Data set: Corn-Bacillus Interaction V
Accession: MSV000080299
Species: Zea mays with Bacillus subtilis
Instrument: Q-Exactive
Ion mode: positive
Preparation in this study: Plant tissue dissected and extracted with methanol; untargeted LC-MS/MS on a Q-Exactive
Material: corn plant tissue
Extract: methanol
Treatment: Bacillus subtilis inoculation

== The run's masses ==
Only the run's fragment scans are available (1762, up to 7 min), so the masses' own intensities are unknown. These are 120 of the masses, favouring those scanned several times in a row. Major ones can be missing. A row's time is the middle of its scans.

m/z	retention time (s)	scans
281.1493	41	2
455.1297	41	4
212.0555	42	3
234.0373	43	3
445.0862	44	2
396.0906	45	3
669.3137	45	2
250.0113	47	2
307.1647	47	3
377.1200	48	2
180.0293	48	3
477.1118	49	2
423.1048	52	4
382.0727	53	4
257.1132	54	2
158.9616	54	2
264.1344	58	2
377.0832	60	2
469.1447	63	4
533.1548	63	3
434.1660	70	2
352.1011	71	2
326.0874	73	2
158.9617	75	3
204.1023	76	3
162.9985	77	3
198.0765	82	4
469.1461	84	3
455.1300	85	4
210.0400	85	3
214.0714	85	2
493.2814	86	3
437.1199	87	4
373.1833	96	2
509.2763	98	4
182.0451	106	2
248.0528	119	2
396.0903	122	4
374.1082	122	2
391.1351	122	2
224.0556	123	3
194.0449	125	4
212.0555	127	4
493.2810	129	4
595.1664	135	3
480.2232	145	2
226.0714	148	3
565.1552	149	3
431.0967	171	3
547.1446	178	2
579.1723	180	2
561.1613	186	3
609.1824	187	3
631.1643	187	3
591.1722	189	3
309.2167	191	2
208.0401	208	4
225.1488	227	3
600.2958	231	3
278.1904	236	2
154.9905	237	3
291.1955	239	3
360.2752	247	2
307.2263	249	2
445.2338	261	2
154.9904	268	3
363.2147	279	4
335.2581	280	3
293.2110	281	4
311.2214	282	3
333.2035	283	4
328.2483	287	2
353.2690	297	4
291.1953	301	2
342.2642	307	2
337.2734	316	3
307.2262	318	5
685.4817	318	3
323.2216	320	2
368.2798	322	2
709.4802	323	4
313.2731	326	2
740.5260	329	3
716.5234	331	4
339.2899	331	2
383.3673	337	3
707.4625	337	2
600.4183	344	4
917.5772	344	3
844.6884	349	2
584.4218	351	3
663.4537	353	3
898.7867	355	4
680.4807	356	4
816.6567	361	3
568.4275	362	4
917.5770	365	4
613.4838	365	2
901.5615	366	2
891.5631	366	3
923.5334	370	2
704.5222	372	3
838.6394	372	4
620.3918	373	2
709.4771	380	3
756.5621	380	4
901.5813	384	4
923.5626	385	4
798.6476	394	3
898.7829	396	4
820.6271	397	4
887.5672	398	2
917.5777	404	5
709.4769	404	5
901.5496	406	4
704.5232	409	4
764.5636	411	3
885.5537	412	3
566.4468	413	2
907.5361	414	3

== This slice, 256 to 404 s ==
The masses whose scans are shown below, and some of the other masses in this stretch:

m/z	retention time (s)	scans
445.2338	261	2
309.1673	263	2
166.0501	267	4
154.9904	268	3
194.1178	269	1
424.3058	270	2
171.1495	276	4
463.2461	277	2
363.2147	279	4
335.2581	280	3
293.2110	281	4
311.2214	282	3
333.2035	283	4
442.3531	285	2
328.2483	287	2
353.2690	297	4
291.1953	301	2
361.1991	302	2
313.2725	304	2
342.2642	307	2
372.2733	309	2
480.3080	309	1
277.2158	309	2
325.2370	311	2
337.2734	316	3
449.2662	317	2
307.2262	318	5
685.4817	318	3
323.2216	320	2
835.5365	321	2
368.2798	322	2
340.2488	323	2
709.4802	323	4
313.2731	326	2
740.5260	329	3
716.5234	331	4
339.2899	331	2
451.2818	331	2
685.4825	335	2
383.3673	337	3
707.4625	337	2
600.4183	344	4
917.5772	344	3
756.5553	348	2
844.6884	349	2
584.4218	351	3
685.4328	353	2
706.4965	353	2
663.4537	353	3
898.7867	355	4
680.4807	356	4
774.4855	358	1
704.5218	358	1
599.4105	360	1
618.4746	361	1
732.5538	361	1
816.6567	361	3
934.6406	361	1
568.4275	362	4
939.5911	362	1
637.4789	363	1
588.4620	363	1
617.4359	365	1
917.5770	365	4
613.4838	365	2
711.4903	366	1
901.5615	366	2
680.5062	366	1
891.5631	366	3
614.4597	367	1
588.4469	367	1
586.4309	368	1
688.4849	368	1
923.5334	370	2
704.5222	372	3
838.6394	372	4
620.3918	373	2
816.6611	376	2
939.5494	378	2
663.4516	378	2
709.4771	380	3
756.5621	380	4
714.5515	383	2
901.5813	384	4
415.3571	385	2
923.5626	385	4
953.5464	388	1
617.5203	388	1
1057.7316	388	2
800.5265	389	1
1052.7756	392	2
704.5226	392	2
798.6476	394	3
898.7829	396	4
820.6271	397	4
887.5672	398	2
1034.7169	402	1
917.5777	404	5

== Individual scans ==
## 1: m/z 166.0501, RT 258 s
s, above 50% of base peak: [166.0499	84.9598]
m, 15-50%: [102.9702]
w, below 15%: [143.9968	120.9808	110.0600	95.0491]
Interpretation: Reads as calcium adduct ion (CaC2H12N3O3+).

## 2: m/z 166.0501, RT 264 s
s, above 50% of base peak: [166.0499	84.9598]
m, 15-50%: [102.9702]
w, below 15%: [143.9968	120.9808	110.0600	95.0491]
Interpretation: Reads as calcium adduct ion (CaC2H12N3O3+).

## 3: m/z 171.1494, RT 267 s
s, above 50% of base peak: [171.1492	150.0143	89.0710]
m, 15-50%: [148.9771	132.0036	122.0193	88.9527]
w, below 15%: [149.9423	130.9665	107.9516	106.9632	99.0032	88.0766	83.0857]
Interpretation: Best ion formula, uncertain: C9H19N2O+. This spectrum alone may not be enough to confirm it.

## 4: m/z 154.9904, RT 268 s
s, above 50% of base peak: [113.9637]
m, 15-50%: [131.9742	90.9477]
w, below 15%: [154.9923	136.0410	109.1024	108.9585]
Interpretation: Likely inorganic or metal-containing ion.

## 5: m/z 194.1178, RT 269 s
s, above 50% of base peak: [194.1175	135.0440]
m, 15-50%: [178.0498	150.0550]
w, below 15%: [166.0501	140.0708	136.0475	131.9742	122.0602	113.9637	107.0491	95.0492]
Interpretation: Likely formula C11H15NO2 ([M+H]+, ion C11H16NO2+).
Fragment ions:
95.0492 C6H7O+ (loss of C5H9NO)
107.0491 C7H7O+ (loss of C4H9NO)
122.0602 C7H8NO+ (loss of C4H8O)
135.0440 C8H7O2+ (loss of C3H9N)
140.0708 C7H10NO2+ (loss of C4H6)
150.0550 C8H8NO2+ (loss of C3H8)
194.1175 C11H16NO2+ precursor

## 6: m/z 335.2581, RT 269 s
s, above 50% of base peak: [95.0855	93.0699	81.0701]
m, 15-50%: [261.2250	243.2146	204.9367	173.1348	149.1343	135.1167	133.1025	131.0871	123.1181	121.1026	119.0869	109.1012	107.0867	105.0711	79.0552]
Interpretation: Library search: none. Formula candidates: C21H35O3+ 0.88. Under C21H35O3+: assigned product ions: 135.1167 C10H15+, 109.1012 C8H13+, 95.0855 C7H11+, 93.0699 C7H9+, 81.0701 C6H9+, 79.0552 C6H7+.

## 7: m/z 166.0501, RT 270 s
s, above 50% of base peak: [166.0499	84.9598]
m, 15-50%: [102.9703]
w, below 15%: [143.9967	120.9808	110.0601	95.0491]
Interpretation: Reads as calcium adduct ion (CaC2H12N3O3+).

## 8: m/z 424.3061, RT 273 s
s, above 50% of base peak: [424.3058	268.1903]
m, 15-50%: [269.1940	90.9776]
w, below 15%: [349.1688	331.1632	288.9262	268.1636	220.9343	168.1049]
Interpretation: Best ion formula, uncertain: C24H42NO5+. Another ion of the same compound would help confirm this.
Fragment ions:
268.1903 C15H26NO3+
424.3058 C24H42NO5+ precursor

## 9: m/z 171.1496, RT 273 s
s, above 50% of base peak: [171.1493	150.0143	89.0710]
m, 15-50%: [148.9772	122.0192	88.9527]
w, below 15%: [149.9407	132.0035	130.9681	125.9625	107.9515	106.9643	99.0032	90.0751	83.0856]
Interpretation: Best ion formula, uncertain: C9H19N2O+. This spectrum alone may not be enough to confirm it.

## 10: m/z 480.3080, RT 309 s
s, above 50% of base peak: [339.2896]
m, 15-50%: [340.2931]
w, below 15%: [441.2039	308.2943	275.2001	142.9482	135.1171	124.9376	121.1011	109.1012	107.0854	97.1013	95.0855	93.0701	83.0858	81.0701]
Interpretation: Level 3: LPE 18:1 | C23H46NO7P | [M+H]+.
Fragment ions:
81.0701 C6H9+
83.0858 C6H11+
93.0701 C7H9+
95.0855 C7H11+
97.1013 C7H13+
107.0854 C8H11+
109.1012 C8H13+
121.1011 C9H13+
135.1171 C10H15+
308.2943 C20H38NO+
339.2896 C21H39O3+

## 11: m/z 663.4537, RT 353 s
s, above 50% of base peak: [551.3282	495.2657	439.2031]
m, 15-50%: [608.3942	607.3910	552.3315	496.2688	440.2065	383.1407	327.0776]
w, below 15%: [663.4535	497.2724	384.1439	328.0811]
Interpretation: Putatively Tris(2,4-di-tert-butylphenyl)phosphate (C42H63O4P, [M+H]+): CC(C)(C)c1ccc(OP(=O)(Oc2ccc(C(C)(C)C)cc2C(C)(C)C)Oc2ccc(C(C)(C)C)cc2C(C)(C)C)c(C(C)(C)C)c1. Belongs to Organic phosphoric acids and derivatives.
Fragment ions:
327.0776 C18H16O4P+
383.1407 C22H24O4P+
439.2031 C26H32O4P+
495.2657 C30H40O4P+
551.3282 C34H48O4P+
607.3910 C38H56O4P+ (loss of C4H8)
663.4535 C42H64O4P+ precursor

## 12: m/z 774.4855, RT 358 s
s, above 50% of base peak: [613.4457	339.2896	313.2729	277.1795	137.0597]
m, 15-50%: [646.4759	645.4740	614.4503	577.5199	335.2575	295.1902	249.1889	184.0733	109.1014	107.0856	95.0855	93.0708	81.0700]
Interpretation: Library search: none. No confident formula. Fragments with one fitting formula: 109.1014 C8H13+, 107.0856 C8H11+, 95.0855 C7H11+, 81.0700 C6H9+.

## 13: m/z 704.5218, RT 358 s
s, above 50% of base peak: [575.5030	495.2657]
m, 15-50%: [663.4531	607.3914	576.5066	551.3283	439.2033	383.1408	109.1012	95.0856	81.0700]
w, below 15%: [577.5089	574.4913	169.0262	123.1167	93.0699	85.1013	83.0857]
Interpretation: Tentatively CCCCC=CCC=CCCCCCCCC(=O)OC(COC(=O)CCCCCCCCCCCCCCCC)COP(=O)(O)OC or a related isomer (C38H71O8P, [M+NH4]+).

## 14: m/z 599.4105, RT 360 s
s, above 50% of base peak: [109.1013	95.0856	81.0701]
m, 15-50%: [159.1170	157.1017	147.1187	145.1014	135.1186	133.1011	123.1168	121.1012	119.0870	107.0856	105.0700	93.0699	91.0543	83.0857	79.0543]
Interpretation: Best ion formula, uncertain: C40H55O4+.
Fragment ions:
79.0543 C6H7+
81.0701 C6H9+
83.0857 C6H11+
91.0543 C7H7+
93.0699 C7H9+
95.0856 C7H11+
105.0700 C8H9+
107.0856 C8H11+
109.1013 C8H13+
121.1012 C9H13+
123.1168 C9H15+
133.1011 C10H13+
145.1014 C11H13+
157.1017 C12H13+
159.1170 C12H15+

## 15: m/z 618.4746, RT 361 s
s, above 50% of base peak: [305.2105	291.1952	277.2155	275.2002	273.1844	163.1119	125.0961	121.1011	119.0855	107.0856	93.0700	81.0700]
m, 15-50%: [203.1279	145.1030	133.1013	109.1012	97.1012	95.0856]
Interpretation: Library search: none. Formula candidates: C37H64NO6+ 0.53; C34H68NO6S+ 0.10. If right, neutral C37H60O6, [M+NH4]+. Under C37H64NO6+: assigned ions: 305.2105 C19H29O3+, 291.1952 C18H27O3+, 277.2155 C18H29O2+, 275.2002 C18H27O2+, 273.1844 C18H25O2+, 203.1279 C10H19O4+, 163.1119 C11H15O+, 133.1013 C10H13+, 125.0961 C8H13O+, 121.1011 C9H13+, 119.0855 C9H11+, 109.1012 C8H13+, 107.0856 C8H11+, 97.1012 C7H13+, 95.0856 C7H11+, 93.0700 C7H9+, 81.0700 C6H9+.

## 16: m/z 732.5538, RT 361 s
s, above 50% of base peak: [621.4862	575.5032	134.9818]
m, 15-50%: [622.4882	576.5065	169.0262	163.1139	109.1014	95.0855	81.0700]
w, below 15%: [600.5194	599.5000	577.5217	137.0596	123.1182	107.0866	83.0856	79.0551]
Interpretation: Best ion formula, uncertain: C40H79NO8P+.
Fragment ions:
79.0551 C6H7+
81.0700 C6H9+
83.0856 C6H11+
95.0855 C7H11+
107.0866 C8H11+
109.1014 C8H13+
137.0596 C8H9O2+
169.0262 C4H10O5P+
575.5032 C37H67O4+
577.5217 C37H69O4+
621.4862 C34H70O7P+

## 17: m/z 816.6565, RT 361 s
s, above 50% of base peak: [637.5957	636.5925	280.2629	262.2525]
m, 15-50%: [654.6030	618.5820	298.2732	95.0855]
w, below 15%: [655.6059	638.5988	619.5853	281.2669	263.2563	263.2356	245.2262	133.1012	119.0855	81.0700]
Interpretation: Likely formula C46H89NO10 ([M+H]+, ion C46H90NO10+).
Fragment ions:
81.0700 C6H9+
95.0855 C7H11+
119.0855 C9H11+
133.1012 C10H13+
245.2262 C18H29+
262.2525 C18H32N+
263.2356 C18H31O+
280.2629 C18H34NO+
298.2732 C18H36NO2+
618.5820 C40H76NO3+
636.5925 C40H78NO4+
654.6030 C40H80NO5+
655.6059 C44H79O3+

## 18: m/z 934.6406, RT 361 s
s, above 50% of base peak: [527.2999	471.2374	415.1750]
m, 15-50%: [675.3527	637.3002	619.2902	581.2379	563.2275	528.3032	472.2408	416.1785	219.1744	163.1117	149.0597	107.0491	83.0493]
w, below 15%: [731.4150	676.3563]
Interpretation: Likely CC(C)(C)c1cc(CCC(=O)OCC(CO)(COC(=O)CCc2cc(C(C)(C)C)c(O)c(C(C)(C)C)c2)COC(=O)CCc2cc(C(C)(C)C)c(O)c(C(C)(C)C)c2)cc(C(C)(C)C)c1O (C56H84O10, [M+NH4]+).
Fragment ions:
83.0493 C5H7O+
107.0491 C7H7O+ hydroxybenzyl
149.0597 C9H9O2+
163.1117 C11H15O+
219.1744 C15H23O+ (piece *Cc1cc(C(C)(C)C)c(O)c(C(C)(C)C)c1)
415.1750 C23H27O7+
471.2374 C27H35O7+
527.2999 C31H43O7+
581.2379 C32H37O10+
637.3002 C36H45O10+
Possible structures for C56H84O10 [M+NH4]+ (probability):
CC(C)(C)c1cc(CCC(=O)OCC(CO)(COC(=O)CCc2cc(C(C)(C)C)c(O)c(C(C)(C)C)c2)COC(=O)CCc2cc(C(C)(C)C)c(O)c(C(C)(C)C)c2)cc(C(C)(C)C)c1O: 0.75
not listed: 0.25

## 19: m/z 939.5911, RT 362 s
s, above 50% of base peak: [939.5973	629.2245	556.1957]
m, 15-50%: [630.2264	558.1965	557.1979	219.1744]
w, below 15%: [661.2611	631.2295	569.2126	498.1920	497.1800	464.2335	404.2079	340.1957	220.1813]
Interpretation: Best ion formula, uncertain: C51H88O13P+. This scan alone may not settle the call. Some main peaks are unassigned, so the spectrum may be mixed.

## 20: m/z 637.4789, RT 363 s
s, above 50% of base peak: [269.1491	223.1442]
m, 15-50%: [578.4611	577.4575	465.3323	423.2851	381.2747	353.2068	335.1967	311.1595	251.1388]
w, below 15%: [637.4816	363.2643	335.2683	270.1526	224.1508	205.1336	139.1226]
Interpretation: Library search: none. No confident formula. Losses from the precursor: C2H4O2 to 577.4575. Fragments with one fitting formula: 139.1226 C8H15N2+.

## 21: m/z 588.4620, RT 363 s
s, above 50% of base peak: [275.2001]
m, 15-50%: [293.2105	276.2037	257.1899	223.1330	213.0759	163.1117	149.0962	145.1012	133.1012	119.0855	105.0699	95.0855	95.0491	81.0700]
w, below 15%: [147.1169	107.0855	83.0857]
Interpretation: Best ion formula, uncertain: C36H62NO5+.
Fragment ions:
81.0700 C6H9+
83.0857 C6H11+
95.0491 C6H7O+
95.0855 C7H11+
105.0699 C8H9+
107.0855 C8H11+
119.0855 C9H11+
133.1012 C10H13+
145.1012 C11H13+
147.1169 C11H15+
149.0962 C10H13O+
163.1117 C11H15O+
213.0759 C10H13O5+
223.1330 C13H19O3+
257.1899 C18H25O+
275.2001 C18H27O2+
293.2105 C18H29O3+

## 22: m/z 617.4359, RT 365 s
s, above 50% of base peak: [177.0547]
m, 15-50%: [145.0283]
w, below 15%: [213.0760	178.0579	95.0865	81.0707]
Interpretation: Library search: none. No confident formula. Fragments with one fitting formula: 95.0865 C7H11+, 81.0707 C6H9+.

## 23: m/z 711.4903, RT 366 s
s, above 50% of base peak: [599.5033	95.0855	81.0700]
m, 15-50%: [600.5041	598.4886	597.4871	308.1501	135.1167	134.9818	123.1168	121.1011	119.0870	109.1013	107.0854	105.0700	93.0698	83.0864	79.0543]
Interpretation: Likely formula C38H73O8P ([M+Na]+, ion C38H73NaO8P+). Likely class: Glycerophospholipids. This scan alone may not settle the call.
Fragment ions:
79.0543 C6H7+
81.0700 C6H9+
83.0864 C6H11+
93.0698 C7H9+
95.0855 C7H11+
105.0700 C8H9+
107.0854 C8H11+
109.1013 C8H13+
121.1011 C9H13+
123.1168 C9H15+
134.9818 CH5NaO4P+
135.1167 C10H15+
599.5033 C37H68NaO4+
Possible structures for C38H73O8P [M+Na]+ (probability):
CCCCCCCCC=CCCCCCCCC(=O)OC(COC(=O)CCCCCCCCCCCCCCC)COP(=O)(O)OC: 0.16
CCCCCCCCCC=CCCCCCCCC(=O)OC(COC(=O)CCCCCCCCCCCCCC)COP(=O)(O)OC: 0.05
not listed: 0.79

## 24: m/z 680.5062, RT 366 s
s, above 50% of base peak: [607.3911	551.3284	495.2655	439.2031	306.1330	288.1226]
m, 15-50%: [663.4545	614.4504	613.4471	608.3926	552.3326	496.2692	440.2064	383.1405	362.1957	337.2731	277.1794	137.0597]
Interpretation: Best ion formula, uncertain: C39H70NO8+. This scan alone may not settle the call. Some main peaks are unassigned, so the spectrum may be mixed.

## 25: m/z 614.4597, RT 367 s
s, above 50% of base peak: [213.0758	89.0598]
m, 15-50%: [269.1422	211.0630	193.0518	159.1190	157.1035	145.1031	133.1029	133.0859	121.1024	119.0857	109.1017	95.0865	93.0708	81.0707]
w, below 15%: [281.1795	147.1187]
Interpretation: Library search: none. No confident formula. Fragments with one fitting formula: 119.0857 C9H11+, 109.1017 C8H13+, 95.0865 C7H11+, 93.0708 C7H9+, 89.0598 C4H9O2+, 81.0707 C6H9+. Possible markers: 89.0598 (polyethylene glycol unit).

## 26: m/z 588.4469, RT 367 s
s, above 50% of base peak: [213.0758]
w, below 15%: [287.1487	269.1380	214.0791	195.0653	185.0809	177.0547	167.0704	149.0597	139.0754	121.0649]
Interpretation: Likely formula C32H58O8 ([M+NH4]+, ion C32H62NO8+). Likely class: Carboxylic acids and derivatives.
Fragment ions:
121.0649 C8H9O+
139.0754 C8H11O2+
149.0597 C9H9O2+
167.0704 C9H11O3+
177.0547 C10H9O3+
185.0809 C9H13O4+
195.0653 C10H11O4+
213.0758 C10H13O5+
269.1380 C14H21O5+
287.1487 C14H23O6+
Possible structures for C32H58O8 [M+NH4]+ (probability):
tris(2-ethylhexyl) 2-acetyloxypropane-1,2,3-tricarboxylate, CCCCC(CC)COC(=O)CC(CC(=O)OCC(CC)CCCC)(OC(C)=O)C(=O)OCC(CC)CCCC: 0.27
not listed: 0.73

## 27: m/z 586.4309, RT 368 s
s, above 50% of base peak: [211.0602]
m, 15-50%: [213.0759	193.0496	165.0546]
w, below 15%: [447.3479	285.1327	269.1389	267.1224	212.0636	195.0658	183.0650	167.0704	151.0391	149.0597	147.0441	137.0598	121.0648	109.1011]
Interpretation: Best ion formula, uncertain: C32H60NO8+.
Fragment ions:
109.1011 C8H13+
121.0648 C8H9O+
137.0598 C8H9O2+
147.0441 C9H7O2+
149.0597 C9H9O2+
151.0391 C8H7O3+
165.0546 C9H9O3+
167.0704 C9H11O3+
183.0650 C9H11O4+
193.0496 C10H9O4+
195.0658 C10H11O4+
211.0602 C10H11O5+
213.0759 C10H13O5+
267.1224 C14H19O5+
269.1389 C14H21O5+
285.1327 C14H21O6+

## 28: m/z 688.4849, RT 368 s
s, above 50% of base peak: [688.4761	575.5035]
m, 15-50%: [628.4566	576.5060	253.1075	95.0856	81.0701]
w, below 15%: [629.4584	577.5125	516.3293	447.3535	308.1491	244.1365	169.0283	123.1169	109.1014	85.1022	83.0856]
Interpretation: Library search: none. No confident formula. Fragments with one fitting formula: 123.1169 C9H15+, 109.1014 C8H13+, 95.0856 C7H11+, 83.0856 C6H11+, 81.0701 C6H9+.

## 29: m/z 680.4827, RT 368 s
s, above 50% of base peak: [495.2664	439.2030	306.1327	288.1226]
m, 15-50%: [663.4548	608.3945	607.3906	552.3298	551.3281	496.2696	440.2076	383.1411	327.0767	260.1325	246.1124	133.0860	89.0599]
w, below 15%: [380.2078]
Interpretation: This mass peaks at the same time as that of scan 11, and the two masses fit one molecule, C42H63O4P, as [M+H]+ there and [M+NH4]+ here. [M+NH4]+ of C42H63O4P; best candidate, uncertain: Tris(2,4-di-tert-butylphenyl)phosphate, CC(C)(C)c1ccc(OP(=O)(Oc2ccc(C(C)(C)C)cc2C(C)(C)C)Oc2ccc(C(C)(C)C)cc2C(C)(C)C)c(C(C)(C)C)c1. This scan alone may not settle the call.
Fragment ions:
327.0767 C18H16O4P+
383.1411 C22H24O4P+
439.2030 C26H32O4P+
495.2664 C30H40O4P+
551.3281 C34H48O4P+
607.3906 C38H56O4P+ (loss of C4H11N)
663.4548 C42H64O4P+ (loss of NH3)
Possible structures for C42H63O4P [M+NH4]+ (probability):
Tris(2,4-di-tert-butylphenyl)phosphate, CC(C)(C)c1ccc(OP(=O)(Oc2ccc(C(C)(C)C)cc2C(C)(C)C)Oc2ccc(C(C)(C)C)cc2C(C)(C)C)c(C(C)(C)C)c1: 0.70
not listed: 0.30

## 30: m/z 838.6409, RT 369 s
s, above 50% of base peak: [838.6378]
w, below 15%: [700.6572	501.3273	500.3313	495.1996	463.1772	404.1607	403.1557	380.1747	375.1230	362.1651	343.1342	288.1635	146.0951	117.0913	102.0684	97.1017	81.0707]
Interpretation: Best ion formula, uncertain: C46H89NNaO10+. Another ion of the same compound would help confirm this.

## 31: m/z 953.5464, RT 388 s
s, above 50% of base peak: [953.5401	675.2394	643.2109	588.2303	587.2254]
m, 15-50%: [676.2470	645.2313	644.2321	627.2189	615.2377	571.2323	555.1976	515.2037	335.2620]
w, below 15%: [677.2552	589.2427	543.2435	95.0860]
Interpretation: Best ion formula, uncertain: C56H74N4NaO8+. Another ion of the same compound would help confirm this.
Fragment ions:
95.0860 C7H11+
335.2620 C24H33N+•
587.2254 C33H32N4NaO5+
588.2303 C30H35N3NaO8+
627.2189 C35H32N4NaO6+
675.2394 C36H36N4NaO8+
676.2470 C36H37N4NaO8+•
677.2552 C36H38N4NaO8+
953.5401 C56H74N4NaO8+ precursor

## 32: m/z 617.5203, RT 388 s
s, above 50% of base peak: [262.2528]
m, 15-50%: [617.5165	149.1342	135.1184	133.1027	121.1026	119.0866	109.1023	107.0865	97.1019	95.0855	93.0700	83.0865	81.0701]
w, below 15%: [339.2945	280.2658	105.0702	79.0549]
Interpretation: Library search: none. No confident formula. Fragments with one fitting formula: 107.0865 C8H11+, 105.0702 C8H9+, 97.1019 C7H13+, 95.0855 C7H11+, 93.0700 C7H9+, 81.0701 C6H9+, 79.0549 C6H7+.

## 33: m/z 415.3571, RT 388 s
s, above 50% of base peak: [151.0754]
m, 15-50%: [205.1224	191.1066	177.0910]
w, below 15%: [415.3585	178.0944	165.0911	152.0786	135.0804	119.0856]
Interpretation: Best ion formula, uncertain: C28H47O2+. Likely class: Prenol lipids.
Fragment ions:
119.0856 C9H11+
135.0804 C9H11O+
151.0754 C9H11O2+
165.0911 C10H13O2+
177.0910 C11H13O2+
191.1066 C12H15O2+
205.1224 C13H17O2+
415.3585 C28H47O2+ precursor
Possible structures for C28H46O2 [M+H]+ (probability):
CC(C)=CCCC(C)CCCC(C)CCCC1(C)CCc2cc(O)c(C)c(C)c2O1: 0.28
CC(C)=CCCC(C)CCCC(C)CCCC1(C)CCc2c(C)c(O)cc(C)c2O1: 0.13
not listed: 0.59

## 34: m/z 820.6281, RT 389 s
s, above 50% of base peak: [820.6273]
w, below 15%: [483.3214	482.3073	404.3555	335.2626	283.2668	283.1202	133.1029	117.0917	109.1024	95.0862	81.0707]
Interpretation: Probably HexCer 40:2;O3, C46H87NO9, as [M+Na]+. Another ion of the same compound would help confirm this.
Fragment ions:
81.0707 C6H9+
95.0862 C7H11+
117.0917 C6H13O2+
283.1202 C17H17NO3+•
335.2626 C24H33N+•
482.3073 C24H45NNaO7+
483.3214 C26H45NO7+•
820.6273 C46H87NNaO9+ precursor

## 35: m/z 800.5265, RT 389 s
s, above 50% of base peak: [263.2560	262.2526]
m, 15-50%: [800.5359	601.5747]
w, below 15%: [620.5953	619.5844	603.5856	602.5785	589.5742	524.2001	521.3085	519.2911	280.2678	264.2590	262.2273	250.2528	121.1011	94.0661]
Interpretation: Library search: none. No confident formula. Fragments with one fitting formula: 121.1011 C9H13+.

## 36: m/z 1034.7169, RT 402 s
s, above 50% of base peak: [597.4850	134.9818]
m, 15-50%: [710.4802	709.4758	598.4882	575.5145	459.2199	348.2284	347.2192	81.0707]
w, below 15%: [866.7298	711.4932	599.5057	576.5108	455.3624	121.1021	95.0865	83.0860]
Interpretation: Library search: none. No confident formula. Fragments with one fitting formula: 83.0860 C6H11+, 81.0707 C6H9+.

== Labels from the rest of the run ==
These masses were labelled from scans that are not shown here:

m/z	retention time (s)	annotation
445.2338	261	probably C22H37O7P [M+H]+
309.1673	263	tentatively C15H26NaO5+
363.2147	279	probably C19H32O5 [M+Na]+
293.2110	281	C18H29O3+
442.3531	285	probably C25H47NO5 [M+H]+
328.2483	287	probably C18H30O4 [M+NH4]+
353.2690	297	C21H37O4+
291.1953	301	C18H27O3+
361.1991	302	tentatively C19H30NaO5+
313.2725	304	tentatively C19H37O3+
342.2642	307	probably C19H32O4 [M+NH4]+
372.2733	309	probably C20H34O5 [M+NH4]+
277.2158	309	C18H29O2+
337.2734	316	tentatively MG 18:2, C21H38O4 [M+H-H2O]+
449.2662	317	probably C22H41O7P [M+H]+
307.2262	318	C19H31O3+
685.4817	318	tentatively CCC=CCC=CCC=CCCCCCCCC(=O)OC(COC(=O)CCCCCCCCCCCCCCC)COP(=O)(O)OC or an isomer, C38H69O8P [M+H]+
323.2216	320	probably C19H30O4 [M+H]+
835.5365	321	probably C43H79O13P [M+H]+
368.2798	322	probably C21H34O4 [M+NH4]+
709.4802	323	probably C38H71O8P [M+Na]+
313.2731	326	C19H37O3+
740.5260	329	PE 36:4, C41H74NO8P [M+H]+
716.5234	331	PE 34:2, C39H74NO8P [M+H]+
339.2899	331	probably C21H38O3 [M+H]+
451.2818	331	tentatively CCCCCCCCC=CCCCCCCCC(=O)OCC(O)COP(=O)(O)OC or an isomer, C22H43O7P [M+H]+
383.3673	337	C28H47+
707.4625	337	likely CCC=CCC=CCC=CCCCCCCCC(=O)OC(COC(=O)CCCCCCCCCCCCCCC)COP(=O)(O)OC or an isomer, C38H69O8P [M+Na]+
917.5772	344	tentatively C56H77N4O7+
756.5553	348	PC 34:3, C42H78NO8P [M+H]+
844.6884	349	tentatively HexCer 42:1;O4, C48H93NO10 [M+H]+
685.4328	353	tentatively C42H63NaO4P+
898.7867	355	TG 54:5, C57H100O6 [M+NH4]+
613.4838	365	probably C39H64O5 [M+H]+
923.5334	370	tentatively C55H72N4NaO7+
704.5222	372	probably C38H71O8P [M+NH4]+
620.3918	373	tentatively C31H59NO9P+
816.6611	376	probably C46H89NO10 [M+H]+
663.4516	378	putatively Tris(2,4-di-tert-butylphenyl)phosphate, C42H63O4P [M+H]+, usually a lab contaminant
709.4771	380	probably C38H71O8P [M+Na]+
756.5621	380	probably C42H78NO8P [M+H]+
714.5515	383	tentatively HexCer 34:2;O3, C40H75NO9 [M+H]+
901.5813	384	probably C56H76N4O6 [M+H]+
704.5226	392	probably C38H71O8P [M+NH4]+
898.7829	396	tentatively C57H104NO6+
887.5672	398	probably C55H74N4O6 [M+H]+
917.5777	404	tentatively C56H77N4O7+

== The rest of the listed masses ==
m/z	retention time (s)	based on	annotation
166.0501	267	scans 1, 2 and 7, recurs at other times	probably a calcium adduct ion (perhaps background, or a peak's tail)
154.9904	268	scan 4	probably an inorganic or metal-containing ion
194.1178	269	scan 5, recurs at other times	probably C11H15NO2 [M+H]+ (perhaps background, or a peak's tail)
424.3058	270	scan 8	tentatively C24H42NO5+
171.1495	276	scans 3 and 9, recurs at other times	tentatively C9H19N2O+ (perhaps background, or a peak's tail)
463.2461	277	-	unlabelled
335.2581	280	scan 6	unlabelled
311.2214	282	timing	probably [M+H]+ of the molecule that gives 328.2483 (C18H30O4)
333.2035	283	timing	probably [M+Na]+ of the molecule that gives 328.2483 (C18H30O4)
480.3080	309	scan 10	LPE 18:1, C23H46NO7P [M+H]+
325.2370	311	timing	probably [M+H]+ of the molecule that gives 342.2642 (C19H32O4)
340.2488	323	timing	probably [M+NH4]+ of the molecule that gives 323.2216 (C19H30O4)
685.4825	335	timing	probably [M+H]+ of the molecule that gives 707.4625 (C38H69O8P)
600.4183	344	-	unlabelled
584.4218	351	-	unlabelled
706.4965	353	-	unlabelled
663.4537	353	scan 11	putatively Tris(2,4-di-tert-butylphenyl)phosphate, C42H63O4P [M+H]+, usually a lab contaminant
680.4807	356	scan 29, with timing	probably [M+NH4]+ of the molecule that gives 663.4537 (putatively Tris(2,4-di-tert-butylphenyl)phosphate), usually a lab contaminant
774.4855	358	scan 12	unlabelled
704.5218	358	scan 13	tentatively CCCCC=CCC=CCCCCCCCC(=O)OC(COC(=O)CCCCCCCCCCCCCCCC)COP(=O)(O)OC or an isomer, C38H71O8P [M+NH4]+
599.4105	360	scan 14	tentatively C40H55O4+
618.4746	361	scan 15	unlabelled
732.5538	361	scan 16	tentatively C40H79NO8P+
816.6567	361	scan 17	probably C46H89NO10 [M+H]+
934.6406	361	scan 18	likely CC(C)(C)c1cc(CCC(=O)OCC(CO)(COC(=O)CCc2cc(C(C)(C)C)c(O)c(C(C)(C)C)c2)COC(=O)CCc2cc(C(C)(C)C)c(O)c(C(C)(C)C)c2)cc(C(C)(C)C)c1O, C56H84O10 [M+NH4]+, usually a lab contaminant
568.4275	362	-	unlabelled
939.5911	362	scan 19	tentatively C51H88O13P+ (the spectrum may be mixed)
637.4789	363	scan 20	unlabelled
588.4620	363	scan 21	tentatively C36H62NO5+
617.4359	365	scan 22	unlabelled
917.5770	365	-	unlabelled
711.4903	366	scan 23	probably C38H73O8P [M+Na]+
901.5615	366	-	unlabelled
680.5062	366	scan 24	tentatively C39H70NO8+ (the spectrum may be mixed)
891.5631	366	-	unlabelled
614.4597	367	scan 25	unlabelled
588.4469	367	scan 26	probably C32H58O8 [M+NH4]+
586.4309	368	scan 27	tentatively C32H60NO8+
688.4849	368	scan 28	unlabelled
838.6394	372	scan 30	tentatively C46H89NNaO10+
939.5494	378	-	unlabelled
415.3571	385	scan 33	tentatively C28H47O2+
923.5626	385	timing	probably [M+Na]+ of the molecule that gives 901.5813 (C56H76N4O6)
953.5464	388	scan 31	tentatively C56H74N4NaO8+
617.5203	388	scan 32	unlabelled
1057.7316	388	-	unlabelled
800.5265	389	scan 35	unlabelled
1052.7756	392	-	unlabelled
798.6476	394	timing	probably [M+H]+ of the molecule that gives 820.6271 (likely HexCer 40:2;O3)
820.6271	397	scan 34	likely HexCer 40:2;O3, C46H87NO9 [M+Na]+
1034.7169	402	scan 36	unlabelled

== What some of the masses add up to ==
- At 287 s, 3 masses probably come from one molecule, C18H30O4: 328.2483 [M+NH4]+, 311.2214 [M+H]+ and 333.2035 [M+Na]+.
- At 307 s, 2 masses probably come from one molecule, C19H32O4: 342.2642 [M+NH4]+ and 325.2370 [M+H]+.
- At 320 s, 2 masses probably come from one molecule, C19H30O4: 323.2216 [M+H]+ and 340.2488 [M+NH4]+.
- At 337 s, 2 masses probably come from one molecule, likely CCC=CCC=CCC=CCCCCCCCC(=O)OC(COC(=O)CCCCCCCCCCCCCCC)COP(=O)(O)OC or an isomer (C38H69O8P): 707.4625 [M+Na]+ and 685.4825 [M+H]+.
- At 353 s, 2 masses probably come from one molecule, putatively Tris(2,4-di-tert-butylphenyl)phosphate (C42H63O4P), usually a lab contaminant: 663.4537 [M+H]+ and 680.4807 [M+NH4]+.
- At 384 s, 2 masses probably come from one molecule, C56H76N4O6: 901.5813 [M+H]+ and 923.5626 [M+Na]+.
- At 397 s, 2 masses probably come from one molecule, likely HexCer 40:2;O3 (C46H87NO9): 820.6271 [M+Na]+ and 798.6476 [M+H]+.